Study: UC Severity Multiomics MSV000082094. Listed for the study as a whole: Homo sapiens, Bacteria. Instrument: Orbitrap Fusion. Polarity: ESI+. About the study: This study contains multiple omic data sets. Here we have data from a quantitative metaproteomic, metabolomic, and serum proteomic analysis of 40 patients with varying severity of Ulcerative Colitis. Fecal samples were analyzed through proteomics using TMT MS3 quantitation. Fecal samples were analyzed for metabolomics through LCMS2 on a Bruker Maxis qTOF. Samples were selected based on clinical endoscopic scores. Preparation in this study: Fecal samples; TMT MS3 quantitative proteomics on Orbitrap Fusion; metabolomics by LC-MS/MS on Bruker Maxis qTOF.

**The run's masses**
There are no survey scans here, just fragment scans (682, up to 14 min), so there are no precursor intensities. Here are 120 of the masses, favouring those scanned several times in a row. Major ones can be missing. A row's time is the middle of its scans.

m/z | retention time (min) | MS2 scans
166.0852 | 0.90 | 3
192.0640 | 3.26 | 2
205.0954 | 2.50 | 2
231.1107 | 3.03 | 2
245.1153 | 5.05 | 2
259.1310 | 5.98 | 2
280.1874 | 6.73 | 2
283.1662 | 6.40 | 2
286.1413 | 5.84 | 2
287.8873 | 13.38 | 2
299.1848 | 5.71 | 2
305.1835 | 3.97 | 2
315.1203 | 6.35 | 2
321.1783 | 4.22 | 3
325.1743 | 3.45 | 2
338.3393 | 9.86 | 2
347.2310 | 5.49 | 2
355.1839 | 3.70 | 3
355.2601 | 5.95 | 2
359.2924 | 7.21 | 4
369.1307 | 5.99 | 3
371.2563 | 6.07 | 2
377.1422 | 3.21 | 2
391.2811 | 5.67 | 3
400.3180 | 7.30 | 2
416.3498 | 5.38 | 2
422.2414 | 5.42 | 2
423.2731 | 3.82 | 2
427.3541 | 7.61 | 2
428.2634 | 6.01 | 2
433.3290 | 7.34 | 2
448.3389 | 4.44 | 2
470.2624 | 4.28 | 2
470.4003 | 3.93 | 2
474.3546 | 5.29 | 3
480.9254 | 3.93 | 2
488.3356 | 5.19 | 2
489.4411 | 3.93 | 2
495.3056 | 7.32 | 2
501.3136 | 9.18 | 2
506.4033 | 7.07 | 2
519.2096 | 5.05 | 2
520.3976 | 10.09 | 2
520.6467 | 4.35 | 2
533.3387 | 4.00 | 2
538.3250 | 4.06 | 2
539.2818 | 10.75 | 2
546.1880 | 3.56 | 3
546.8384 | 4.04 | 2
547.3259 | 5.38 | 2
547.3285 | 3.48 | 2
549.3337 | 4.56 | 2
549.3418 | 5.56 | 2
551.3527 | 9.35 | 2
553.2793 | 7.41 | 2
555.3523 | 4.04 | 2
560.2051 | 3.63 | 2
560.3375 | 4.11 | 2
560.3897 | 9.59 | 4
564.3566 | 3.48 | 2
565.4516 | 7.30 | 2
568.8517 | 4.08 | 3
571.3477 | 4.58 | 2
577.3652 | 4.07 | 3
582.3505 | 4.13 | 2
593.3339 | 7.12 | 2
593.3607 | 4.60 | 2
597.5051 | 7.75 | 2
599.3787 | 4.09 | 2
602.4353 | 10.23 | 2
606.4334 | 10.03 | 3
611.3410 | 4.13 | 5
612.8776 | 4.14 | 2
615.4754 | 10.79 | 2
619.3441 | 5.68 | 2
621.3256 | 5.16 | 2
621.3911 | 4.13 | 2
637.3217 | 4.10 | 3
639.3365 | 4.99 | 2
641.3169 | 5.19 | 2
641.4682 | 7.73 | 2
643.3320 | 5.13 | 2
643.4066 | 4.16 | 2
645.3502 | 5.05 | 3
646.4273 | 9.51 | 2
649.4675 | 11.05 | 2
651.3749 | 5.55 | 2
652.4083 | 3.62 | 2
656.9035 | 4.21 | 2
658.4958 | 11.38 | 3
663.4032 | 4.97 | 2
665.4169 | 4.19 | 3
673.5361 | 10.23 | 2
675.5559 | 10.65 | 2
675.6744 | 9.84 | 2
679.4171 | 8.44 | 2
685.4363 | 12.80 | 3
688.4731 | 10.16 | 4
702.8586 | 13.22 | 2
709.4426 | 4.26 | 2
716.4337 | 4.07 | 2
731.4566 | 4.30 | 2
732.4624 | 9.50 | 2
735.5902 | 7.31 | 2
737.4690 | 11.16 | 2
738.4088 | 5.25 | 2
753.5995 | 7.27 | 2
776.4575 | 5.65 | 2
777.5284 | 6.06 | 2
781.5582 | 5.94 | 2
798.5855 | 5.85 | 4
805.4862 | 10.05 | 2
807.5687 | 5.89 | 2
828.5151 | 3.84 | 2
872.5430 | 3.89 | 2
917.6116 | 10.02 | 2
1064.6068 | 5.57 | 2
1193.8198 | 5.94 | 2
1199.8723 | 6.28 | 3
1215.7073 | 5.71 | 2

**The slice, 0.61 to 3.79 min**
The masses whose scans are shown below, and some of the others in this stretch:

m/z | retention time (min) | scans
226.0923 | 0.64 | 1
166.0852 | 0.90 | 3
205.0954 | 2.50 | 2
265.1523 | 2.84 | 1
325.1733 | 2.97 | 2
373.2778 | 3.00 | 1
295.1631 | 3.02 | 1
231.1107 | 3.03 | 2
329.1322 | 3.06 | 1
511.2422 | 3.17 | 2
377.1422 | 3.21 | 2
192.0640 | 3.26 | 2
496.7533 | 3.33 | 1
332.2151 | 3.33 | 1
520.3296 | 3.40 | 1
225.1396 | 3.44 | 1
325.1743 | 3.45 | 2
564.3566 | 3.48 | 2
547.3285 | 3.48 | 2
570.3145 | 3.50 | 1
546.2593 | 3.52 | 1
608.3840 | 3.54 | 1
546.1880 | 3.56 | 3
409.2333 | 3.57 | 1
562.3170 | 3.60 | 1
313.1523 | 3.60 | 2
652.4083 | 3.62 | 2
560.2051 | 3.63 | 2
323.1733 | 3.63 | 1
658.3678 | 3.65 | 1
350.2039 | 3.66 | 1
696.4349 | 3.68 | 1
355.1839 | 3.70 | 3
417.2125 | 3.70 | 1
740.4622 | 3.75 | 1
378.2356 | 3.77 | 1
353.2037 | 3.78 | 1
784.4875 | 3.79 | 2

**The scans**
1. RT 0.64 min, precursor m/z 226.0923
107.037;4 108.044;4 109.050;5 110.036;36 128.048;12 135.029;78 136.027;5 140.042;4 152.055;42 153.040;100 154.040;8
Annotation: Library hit: Acyclovir; C8H11N5O3; [M+H]+; Nc1nc(=O)c2ncn(COCCO)c2[nH]1.
Peak formulas, by exact mass:
  m/z 109.050 C4H5N4+ loss of C4H7NO3
  m/z 135.029 C5H3N4O+ loss of C3H9NO2
  m/z 152.055 C5H6N5O+ protonated guanine
  m/z 153.040 C5H5N4O2+ loss of C3H7NO

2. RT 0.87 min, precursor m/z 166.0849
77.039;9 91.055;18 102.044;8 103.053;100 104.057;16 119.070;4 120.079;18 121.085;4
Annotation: Tentatively Phenylalanine, NC(Cc1ccccc1)C(=O)O (C9H11NO2, [M+H]+). (p = 0.68).
Structure candidates for C9H11NO2 [M+H]+, most likely first:
  Phenylalanine, NC(Cc1ccccc1)C(=O)O, p=0.68
  not listed, p=0.32
Peak formulas, by exact mass:
  m/z 77.039 C6H5+ loss of C3H7NO2
  m/z 91.055 C7H7+ loss of C2H5NO2
  m/z 103.053 C8H7+ loss of CH5NO2
  m/z 120.079 C8H10N+ loss of CH2O2

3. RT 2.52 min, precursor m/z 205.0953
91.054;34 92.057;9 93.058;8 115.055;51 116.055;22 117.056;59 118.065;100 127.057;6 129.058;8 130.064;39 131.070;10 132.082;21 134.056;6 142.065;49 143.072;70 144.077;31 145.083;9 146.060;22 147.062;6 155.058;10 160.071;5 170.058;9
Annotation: [M+H]+, C11H12N2O2, NC(Cc1c[nH]c2ccccc12)C(=O)O, Tryptophan [level 2].
Peak formulas, by exact mass:
  m/z 91.054 C7H7+ loss of C4H6N2O2
  m/z 115.055 C9H7+ loss of C2H6N2O2
  m/z 118.065 C8H8N+ (piece *c1c[nH]c2ccccc12)
  m/z 130.064 C9H8N+ indolylmethyl (quinolinium)
  m/z 142.065 C10H8N+ loss of CH5NO2
  m/z 146.060 C9H8NO+ loss of C2H5NO
  m/z 155.058 C10H7N2+
  m/z 170.058 C11H8NO+ loss of H2O + NH3

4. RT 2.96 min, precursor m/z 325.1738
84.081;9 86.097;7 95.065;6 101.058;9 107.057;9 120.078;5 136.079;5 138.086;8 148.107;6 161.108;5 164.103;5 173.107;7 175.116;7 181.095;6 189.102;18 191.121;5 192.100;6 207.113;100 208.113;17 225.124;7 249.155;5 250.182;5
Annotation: Ion formula probably C16H25N2O5+. A better scan would help confirm this. (p = 0.81).
Peak formulas, by exact mass:
  m/z 84.081 C5H10N+
  m/z 86.097 C5H12N+
  m/z 101.058 C5H9O2+
  m/z 161.108 C10H13N2+ loss of C6H12O5
  m/z 173.107 C11H13N2+ loss of C5H12O5
  m/z 181.095 C9H13N2O2+ loss of C7H12O3
  m/z 189.102 C11H13N2O+ loss of C5H12O4
  m/z 192.100 C11H14NO2+ loss of C5H11NO3
  m/z 207.113 C11H15N2O2+ loss of C5H10O3
  m/z 208.113 C15H14N+
  m/z 225.124 C11H17N2O3+ loss of C5H8O2

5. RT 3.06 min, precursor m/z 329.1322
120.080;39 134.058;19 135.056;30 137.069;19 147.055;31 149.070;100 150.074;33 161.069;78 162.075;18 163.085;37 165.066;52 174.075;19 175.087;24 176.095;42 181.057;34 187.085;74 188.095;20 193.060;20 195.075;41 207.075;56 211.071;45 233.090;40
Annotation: Ion formula probably C14H21N2O7+. A better scan would help confirm this. (p = 0.89).
Peak formulas, by exact mass:
  m/z 120.080 C8H10N+
  m/z 134.058 C8H8NO+ loss of C6H13NO6
  m/z 135.056 C7H7N2O+ loss of C7H14O6
  m/z 137.069 C7H9N2O+ loss of C7H12O6
  m/z 147.055 C8H7N2O+ loss of C6H14O6
  m/z 149.070 C8H9N2O+ loss of C6H12O6
  m/z 161.069 C9H9N2O+ loss of C5H12O6
  m/z 163.085 C9H11N2O+ loss of C5H10O6
  m/z 165.066 C8H9N2O2+ loss of C6H12O5
  m/z 174.075 C7H12NO4+ loss of C7H9NO3
  m/z 175.087 C10H11N2O+ loss of C4H10O6
  m/z 187.085 C11H11N2O+
  m/z 193.060 C9H9N2O3+ loss of C5H12O4
  m/z 195.075 C9H11N2O3+ loss of C5H10O4
  m/z 207.075 C10H11N2O3+ loss of C4H10O4
  m/z 211.071 C9H11N2O4+ loss of C5H10O3
  m/z 233.090 C12H13N2O3+

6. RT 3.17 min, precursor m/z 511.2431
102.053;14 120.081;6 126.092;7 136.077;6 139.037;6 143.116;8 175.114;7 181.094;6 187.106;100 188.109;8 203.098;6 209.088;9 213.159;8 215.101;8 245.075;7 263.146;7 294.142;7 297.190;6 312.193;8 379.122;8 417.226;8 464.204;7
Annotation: Low-mass fragments fit 126.092 C7H12NO+, 120.081 C8H10N+, 102.053 C4H8NO2+.

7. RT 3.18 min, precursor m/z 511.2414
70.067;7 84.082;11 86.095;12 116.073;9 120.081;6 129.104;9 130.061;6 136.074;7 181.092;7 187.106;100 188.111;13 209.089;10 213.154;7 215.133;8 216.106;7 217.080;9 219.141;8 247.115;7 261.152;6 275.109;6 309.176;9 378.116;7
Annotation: Low-mass fragments fit 120.081 C8H10N+, 86.095 C5H12N+.

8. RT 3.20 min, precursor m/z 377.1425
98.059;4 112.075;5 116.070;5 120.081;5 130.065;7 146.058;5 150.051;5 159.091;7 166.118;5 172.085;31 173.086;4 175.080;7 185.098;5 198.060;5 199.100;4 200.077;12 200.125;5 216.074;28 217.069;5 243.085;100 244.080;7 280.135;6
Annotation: Tentatively Riboflavin, Cc1cc2nc3c(=O)[nH]c(=O)nc-3n(CC(O)C(O)C(O)CO)c2cc1C (C17H20N4O6, [M+H]+). (p = 0.68).
Structure candidates for C17H20N4O6 [M+H]+, most likely first:
  Riboflavin, Cc1cc2nc3c(=O)[nH]c(=O)nc-3n(CC(O)C(O)C(O)CO)c2cc1C, p=0.68
  Cc1cc2nc(-c3nnco3)c(=O)n(CC(O)C(O)C(O)CO)c2cc1C, p=0.09
  Cc1cc2nc3[nH]c(=O)n(CC(O)C(O)C(O)CO)c(=O)c3nc2cc1C, p=0.06
  Cc1cc2nc3c(=O)[nH]c(=O)[nH]c3nc2cc1CCC(O)C(O)C(O)CO, p=0.03
  not listed, p=0.14
Peak formulas, by exact mass:
  m/z 112.075 C6H10NO+
  m/z 116.070 C5H10NO2+
  m/z 120.081 C8H10N+
  m/z 130.065 C9H8N+
  m/z 150.051 C3H8N3O4+
  m/z 159.091 C10H11N2+
  m/z 172.085 C10H10N3+
  m/z 216.074 C11H10N3O2+ loss of C6H11NO4
  m/z 244.080 C10H14NO6+ loss of C7H7N3

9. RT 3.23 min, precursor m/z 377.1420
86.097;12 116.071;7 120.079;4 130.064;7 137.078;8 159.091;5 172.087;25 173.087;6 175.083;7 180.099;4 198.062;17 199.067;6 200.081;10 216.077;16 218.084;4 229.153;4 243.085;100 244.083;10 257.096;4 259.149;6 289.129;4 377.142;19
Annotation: Tentatively Riboflavin, Cc1cc2nc3c(=O)[nH]c(=O)nc-3n(CC(O)C(O)C(O)CO)c2cc1C (C17H20N4O6, [M+H]+). (p = 0.68). Likely class: Pteridines and derivatives.
Structure candidates for C17H20N4O6 [M+H]+, most likely first:
  Riboflavin, Cc1cc2nc3c(=O)[nH]c(=O)nc-3n(CC(O)C(O)C(O)CO)c2cc1C, p=0.68
  Cc1cc2nc(-c3nnco3)c(=O)n(CC(O)C(O)C(O)CO)c2cc1C, p=0.11
  Cc1cc2nc3[nH]c(=O)n(CC(O)C(O)C(O)CO)c(=O)c3nc2cc1C, p=0.05
  Cc1cccc2c1nc1c(=O)n(C)c(=O)nc-1n2CC(O)C(O)C(O)CO, p=0.04
  not listed, p=0.12
Peak formulas, by exact mass:
  m/z 86.097 C5H12N+
  m/z 116.071 C5H10NO2+
  m/z 120.079 C8H10N+
  m/z 130.064 C9H8N+
  m/z 159.091 C10H11N2+
  m/z 172.087 C10H10N3+
  m/z 200.081 C11H10N3O+ loss of C6H11NO5
  m/z 289.129 C14H17N4O3+ loss of C3H4O3
  m/z 377.142 C17H21N4O6+ (precursor)

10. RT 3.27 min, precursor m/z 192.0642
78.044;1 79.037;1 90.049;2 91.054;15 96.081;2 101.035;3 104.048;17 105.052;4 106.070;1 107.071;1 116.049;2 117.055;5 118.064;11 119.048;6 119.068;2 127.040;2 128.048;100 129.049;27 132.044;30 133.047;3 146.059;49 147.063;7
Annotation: Neutral formula C10H9NO3 ([M+H]+); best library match (2-oxo-2,3-dihydro-1H-indol-3-yl)acetic acid, SMILES c1cccc2c1NC(=O)C2CC(=O)O. Ambiguous: 2-oxo-1,2,3,4-tetrahydroquinoline-4-carboxylic acid (O=C1CC(C(=O)O)c2ccccc2N1) fits too.
Peak formulas, by exact mass:
  m/z 91.054 C7H7+ loss of C3H3NO3
  m/z 104.048 C7H6N+ loss of C3H4O3
  m/z 118.064 C8H8N+ loss of C2H2O3
  m/z 119.048 C8H7O+ loss of C2H3NO2
  m/z 128.048 C9H6N+ loss of CH2O2 + H2O
  m/z 132.044 C8H6NO+ loss of C2H4O2
  m/z 146.059 C9H8NO+ loss of CH2O2

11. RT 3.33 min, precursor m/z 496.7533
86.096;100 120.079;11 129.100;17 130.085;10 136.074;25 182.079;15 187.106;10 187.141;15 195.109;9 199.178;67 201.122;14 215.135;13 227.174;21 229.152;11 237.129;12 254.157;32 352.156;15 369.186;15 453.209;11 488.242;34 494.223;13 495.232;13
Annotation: Low-mass fragments fit 86.096 C5H12N+. Often a marker: 86.096 (leucine or isoleucine immonium); isomers are possible.

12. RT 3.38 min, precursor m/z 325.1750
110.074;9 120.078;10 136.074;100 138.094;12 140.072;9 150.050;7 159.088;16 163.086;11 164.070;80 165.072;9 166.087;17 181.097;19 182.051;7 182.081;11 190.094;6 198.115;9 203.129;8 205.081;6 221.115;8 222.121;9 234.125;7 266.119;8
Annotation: Ion formula probably C16H25N2O5+. This spectrum alone may not be enough to confirm it. (p = 0.63).
Peak formulas, by exact mass:
  m/z 136.074 C8H10NO+ loss of C8H15NO4
  m/z 140.072 C7H10NO2+ loss of C9H15NO3
  m/z 163.086 C9H11N2O+ loss of C7H14O4
  m/z 164.070 C9H10NO2+ loss of C7H15NO3
  m/z 166.087 C9H12NO2+ loss of C7H13NO3
  m/z 181.097 C9H13N2O2+ loss of C7H12O3
  m/z 182.081 C9H12NO3+ loss of C7H13NO2
  m/z 205.081 C7H13N2O5+ loss of C9H12
  m/z 221.115 C13H17O3+ loss of C3H8N2O2

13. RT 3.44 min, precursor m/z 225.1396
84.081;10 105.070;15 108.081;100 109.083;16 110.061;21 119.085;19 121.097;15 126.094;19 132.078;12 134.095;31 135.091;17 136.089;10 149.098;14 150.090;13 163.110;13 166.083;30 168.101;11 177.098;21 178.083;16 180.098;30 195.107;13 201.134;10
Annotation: Low-mass fragments fit 119.085 C9H11+, 105.070 C8H9+.

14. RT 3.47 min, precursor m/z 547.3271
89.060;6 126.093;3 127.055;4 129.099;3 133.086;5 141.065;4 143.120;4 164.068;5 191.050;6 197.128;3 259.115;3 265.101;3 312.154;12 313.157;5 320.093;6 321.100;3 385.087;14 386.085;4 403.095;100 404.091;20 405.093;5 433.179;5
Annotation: Ion formula probably C24H51O13+. This ion alone may not settle the call. Some main peaks are unassigned, so the spectrum may be mixed.

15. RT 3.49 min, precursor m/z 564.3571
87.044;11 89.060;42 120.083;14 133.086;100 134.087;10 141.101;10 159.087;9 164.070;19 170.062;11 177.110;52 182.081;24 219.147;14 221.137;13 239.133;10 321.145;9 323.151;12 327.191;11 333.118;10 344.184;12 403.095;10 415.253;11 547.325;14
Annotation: Ion formula probably C24H54NO13+. (p = 0.87). Likely class: Organooxygen compounds.
Peak formulas, by exact mass:
  m/z 87.044 C4H7O2+
  m/z 89.060 C4H9O2+
  m/z 133.086 C6H13O3+
  m/z 164.070 C9H10NO2+
  m/z 177.110 C8H17O4+
  m/z 182.081 C9H12NO3+
  m/z 221.137 C10H21O5+
  m/z 415.253 C18H39O10+ loss of C6H15NO3
  m/z 547.325 C24H51O13+ loss of NH3

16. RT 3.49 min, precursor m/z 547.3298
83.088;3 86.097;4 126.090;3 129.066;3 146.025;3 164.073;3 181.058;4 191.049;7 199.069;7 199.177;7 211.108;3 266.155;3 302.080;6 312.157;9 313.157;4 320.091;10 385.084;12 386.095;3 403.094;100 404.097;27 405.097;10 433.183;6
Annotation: Ion formula C24H51O13+; adduct and structure open. A better scan would help confirm this. Some main peaks are unassigned, so the spectrum may be mixed.

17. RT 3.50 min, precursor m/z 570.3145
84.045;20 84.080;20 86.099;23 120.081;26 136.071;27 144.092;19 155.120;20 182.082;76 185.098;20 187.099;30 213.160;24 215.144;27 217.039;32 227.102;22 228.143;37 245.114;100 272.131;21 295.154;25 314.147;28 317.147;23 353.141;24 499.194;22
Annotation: Low-mass fragments fit 120.081 C8H10N+, 84.080 C5H10N+, 84.045 C4H6NO+. Often a marker: 120.081 (phenylalanine immonium), 84.080 (lysine or pipecolate immonium), 84.045 (glutamate or glutamine fragment); isomers are possible.

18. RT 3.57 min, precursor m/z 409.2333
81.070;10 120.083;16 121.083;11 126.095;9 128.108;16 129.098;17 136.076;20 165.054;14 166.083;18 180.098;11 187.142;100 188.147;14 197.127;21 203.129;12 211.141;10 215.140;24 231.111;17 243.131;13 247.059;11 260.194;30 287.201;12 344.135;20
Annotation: Low-mass fragments fit 81.070 C6H9+.

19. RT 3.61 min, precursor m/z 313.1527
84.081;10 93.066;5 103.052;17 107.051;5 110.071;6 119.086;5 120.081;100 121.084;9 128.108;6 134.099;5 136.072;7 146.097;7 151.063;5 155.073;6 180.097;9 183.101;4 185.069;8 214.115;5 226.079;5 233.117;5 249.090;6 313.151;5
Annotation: [M+H]+ of C18H20N2O3; a weak lead is Phe-Phe, NC(Cc1ccccc1)C(=O)NC(Cc1ccccc1)C(=O)O or something close to it. (p = 0.58). Likely class: Carboxylic acids and derivatives.
Peak formulas, by exact mass:
  m/z 84.081 C5H10N+
  m/z 93.066 C2H9N2O2+
  m/z 119.086 C9H11+ loss of C9H10N2O3
  m/z 120.081 C8H10N+ loss of C10H11NO3
  m/z 146.097 C10H12N+ loss of C8H9NO3
  m/z 183.101 C10H15O3+ loss of C8H6N2
  m/z 185.069 C11H9N2O+ loss of C7H12O2
  m/z 233.117 C14H17O3+ loss of C4H4N2
  m/z 249.090 C17H13O2+
  m/z 313.151 C18H21N2O3+ (precursor)

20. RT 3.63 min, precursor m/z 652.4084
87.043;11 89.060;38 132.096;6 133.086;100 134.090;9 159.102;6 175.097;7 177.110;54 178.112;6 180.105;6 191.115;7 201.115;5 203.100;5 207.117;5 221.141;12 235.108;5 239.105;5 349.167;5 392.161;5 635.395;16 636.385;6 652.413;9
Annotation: [M+NH4]+ of C28H58O15, probably HO-PEG14-OH, OCCOCCOCCOCCOCCOCCOCCOCCOCCOCCOCCOCCOCCOCCO. (p = 0.80).
Structure candidates for C28H58O15 [M+NH4]+, most likely first:
  HO-PEG14-OH, OCCOCCOCCOCCOCCOCCOCCOCCOCCOCCOCCOCCOCCOCCO, p=0.80
  not listed, p=0.20
Peak formulas, by exact mass:
  m/z 87.043 C4H7O2+
  m/z 89.060 C4H9O2+ (piece *CCOCCO)
  m/z 133.086 C6H13O3+ (piece *CCOCCOCCO)
  m/z 159.102 C8H15O3+
  m/z 175.097 C8H15O4+
  m/z 177.110 C8H17O4+ (piece *CCOCCOCCOCCO)
  m/z 207.117 C16H15+
  m/z 239.105 C16H15O2+
  m/z 652.413 C28H62NO15+ (precursor)

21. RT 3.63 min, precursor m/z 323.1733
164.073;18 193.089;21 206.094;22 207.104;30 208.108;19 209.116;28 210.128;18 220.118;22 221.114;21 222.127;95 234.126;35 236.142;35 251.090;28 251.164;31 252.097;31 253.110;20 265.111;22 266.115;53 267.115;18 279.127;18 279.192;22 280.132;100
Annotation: Ion C20H23N2O2+, likely [M+H]+ of C20H22N2O2; structure open. (p = 0.85).
Structure candidates for C20H22N2O2 [M+H]+, most likely first:
  Apovincaminic acid, CCC12C=C(C(=O)O)n3c4c(c5ccccc53)CCN(CCC1)C42, p=0.50
  CCC12CC3C(=O)OC1CCN1CCc4c(n3c3ccccc43)C12, p=0.04
  not listed, p=0.46
Peak formulas, by exact mass:
  m/z 206.094 C15H12N+ loss of C5H11NO2
  m/z 210.128 C15H16N+ loss of C5H7NO2
  m/z 222.127 C16H16N+ loss of C4H7NO2
  m/z 234.126 C17H16N+ loss of C3H7NO2
  m/z 236.142 C17H18N+ loss of C3H5NO2
  m/z 266.115 C17H16NO2+ loss of C3H7N
  m/z 280.132 C18H18NO2+ loss of C2H5N

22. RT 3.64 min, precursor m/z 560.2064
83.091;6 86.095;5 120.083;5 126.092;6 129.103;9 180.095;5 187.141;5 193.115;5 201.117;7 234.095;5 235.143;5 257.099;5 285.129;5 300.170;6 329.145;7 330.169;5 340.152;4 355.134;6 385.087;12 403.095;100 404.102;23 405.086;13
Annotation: Low-mass fragments fit 129.103 C6H13N2O+, 126.092 C7H12NO+, 86.095 C5H12N+.

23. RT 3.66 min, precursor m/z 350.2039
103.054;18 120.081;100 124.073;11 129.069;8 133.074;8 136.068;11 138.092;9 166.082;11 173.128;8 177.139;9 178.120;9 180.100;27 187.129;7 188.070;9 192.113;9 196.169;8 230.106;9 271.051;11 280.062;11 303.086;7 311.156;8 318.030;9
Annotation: Ion C18H28N3O4+, likely [M+H]+ of C18H27N3O4; structure open. A better scan would help confirm this. (p = 0.82).
Structure candidates for C18H27N3O4 [M+H]+, most likely first:
  Phe-Ala-Ile, CCC(C)C(NC(=O)C(C)NC(=O)C(N)Cc1ccccc1)C(=O)O, p=0.19
  Ala-Phe-Ile, CCC(C)C(NC(=O)C(Cc1ccccc1)NC(=O)C(C)N)C(=O)O, p=0.05
  Ala-Phe-Leu, CC(C)CC(NC(=O)C(Cc1ccccc1)NC(=O)C(C)N)C(=O)O, p=0.03
  Phe-Ala-Leu, CC(C)CC(NC(=O)C(C)NC(=O)C(N)Cc1ccccc1)C(=O)O, p=0.03
  Phe-Ile-Ala, CCC(C)C(NC(=O)C(N)Cc1ccccc1)C(=O)NC(C)C(=O)O, p=0.03
  not listed, p=0.67
Peak formulas, by exact mass:
  m/z 103.054 C8H7+
  m/z 120.081 C8H10N+
  m/z 129.069 C10H9+
  m/z 138.092 C8H12NO+
  m/z 166.082 C4H12N3O4+ loss of C14H16
  m/z 173.128 C8H17N2O2+ loss of C10H11NO2
  m/z 177.139 C11H17N2+ loss of C7H11NO4
  m/z 180.100 C10H14NO2+ loss of C8H14N2O2
  m/z 188.070 C11H10NO2+ loss of C7H18N2O2
  m/z 192.113 C10H14N3O+ loss of C8H14O3
  m/z 196.169 C12H22NO+ loss of C6H6N2O3

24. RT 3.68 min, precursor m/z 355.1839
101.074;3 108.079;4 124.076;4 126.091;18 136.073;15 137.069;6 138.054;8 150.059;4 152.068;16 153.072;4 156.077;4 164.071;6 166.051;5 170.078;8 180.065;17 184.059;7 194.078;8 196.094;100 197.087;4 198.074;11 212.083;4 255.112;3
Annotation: Tentative formulas, best first: C17H27N2O6+, score 0.22.

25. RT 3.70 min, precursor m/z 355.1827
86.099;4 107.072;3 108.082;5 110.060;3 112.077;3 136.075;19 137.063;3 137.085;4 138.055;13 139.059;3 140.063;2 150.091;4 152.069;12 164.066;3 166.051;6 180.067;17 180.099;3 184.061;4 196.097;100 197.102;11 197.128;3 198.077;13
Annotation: Tentative formulas, best first: C17H27N2O6+, score 0.10.

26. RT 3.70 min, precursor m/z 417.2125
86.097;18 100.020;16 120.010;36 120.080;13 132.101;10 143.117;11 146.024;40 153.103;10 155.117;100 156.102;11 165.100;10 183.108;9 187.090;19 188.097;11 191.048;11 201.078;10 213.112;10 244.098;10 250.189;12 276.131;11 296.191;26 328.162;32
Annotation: Low-mass fragments fit 153.103 C8H13N2O+, 86.097 C5H12N+. Often a marker: 86.097 (leucine or isoleucine immonium); isomers are possible.

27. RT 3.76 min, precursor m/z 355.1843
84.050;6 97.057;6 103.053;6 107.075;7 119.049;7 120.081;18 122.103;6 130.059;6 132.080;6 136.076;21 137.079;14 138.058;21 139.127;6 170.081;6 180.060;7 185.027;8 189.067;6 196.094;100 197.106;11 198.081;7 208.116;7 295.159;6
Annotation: Low-mass fragments fit 132.080 C9H10N+, 120.081 C8H10N+. Often a marker: 120.081 (phenylalanine immonium); isomers are possible.

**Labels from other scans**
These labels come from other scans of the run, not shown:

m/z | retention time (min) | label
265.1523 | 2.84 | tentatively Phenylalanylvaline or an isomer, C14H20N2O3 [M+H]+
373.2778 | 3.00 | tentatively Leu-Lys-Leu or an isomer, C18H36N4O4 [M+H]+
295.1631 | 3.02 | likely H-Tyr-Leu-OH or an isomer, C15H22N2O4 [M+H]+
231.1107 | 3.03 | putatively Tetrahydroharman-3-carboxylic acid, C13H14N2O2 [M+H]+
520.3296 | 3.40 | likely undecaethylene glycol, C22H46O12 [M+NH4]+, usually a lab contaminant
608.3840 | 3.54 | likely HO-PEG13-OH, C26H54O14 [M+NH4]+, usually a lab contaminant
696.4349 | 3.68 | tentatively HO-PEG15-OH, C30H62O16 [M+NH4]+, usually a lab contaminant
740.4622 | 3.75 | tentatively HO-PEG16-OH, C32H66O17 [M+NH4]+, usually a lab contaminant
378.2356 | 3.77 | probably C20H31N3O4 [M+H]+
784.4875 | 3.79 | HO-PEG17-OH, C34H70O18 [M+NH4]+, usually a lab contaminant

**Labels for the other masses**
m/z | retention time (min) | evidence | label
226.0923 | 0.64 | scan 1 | putatively Acyclovir, C8H11N5O3 [M+H]+
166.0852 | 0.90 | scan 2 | tentatively Phenylalanine, C9H11NO2 [M+H]+
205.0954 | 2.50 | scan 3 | putatively Tryptophan, C11H12N2O2 [M+H]+
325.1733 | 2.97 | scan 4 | tentatively C16H25N2O5+
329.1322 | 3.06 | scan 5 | tentatively C14H21N2O7+
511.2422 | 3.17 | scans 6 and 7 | unlabelled
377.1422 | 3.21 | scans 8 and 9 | tentatively Riboflavin, C17H20N4O6 [M+H]+
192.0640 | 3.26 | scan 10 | putatively (2-oxo-2,3-dihydro-1H-indol-3-yl)acetic acid or an isomer, C10H9NO3 [M+H]+
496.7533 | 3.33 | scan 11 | unlabelled
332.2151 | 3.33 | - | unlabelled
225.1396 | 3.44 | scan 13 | unlabelled
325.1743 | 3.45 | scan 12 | tentatively C16H25N2O5+
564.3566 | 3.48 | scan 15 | tentatively C24H54NO13+, in a PEG-type series, so probably a contaminant
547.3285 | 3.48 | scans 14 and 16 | tentatively C24H51O13+ (the spectrum may be mixed)
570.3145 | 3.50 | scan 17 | unlabelled
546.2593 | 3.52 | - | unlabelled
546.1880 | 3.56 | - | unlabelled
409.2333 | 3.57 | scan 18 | unlabelled
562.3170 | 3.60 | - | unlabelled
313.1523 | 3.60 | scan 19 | tentatively Phe-Phe or an isomer, C18H20N2O3 [M+H]+
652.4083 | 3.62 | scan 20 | likely HO-PEG14-OH, C28H58O15 [M+NH4]+, usually a lab contaminant
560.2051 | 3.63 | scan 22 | unlabelled
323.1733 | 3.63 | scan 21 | probably C20H22N2O2 [M+H]+
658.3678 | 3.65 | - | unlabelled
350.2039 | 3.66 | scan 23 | probably C18H27N3O4 [M+H]+
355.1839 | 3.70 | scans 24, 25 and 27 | unlabelled
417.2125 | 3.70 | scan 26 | unlabelled
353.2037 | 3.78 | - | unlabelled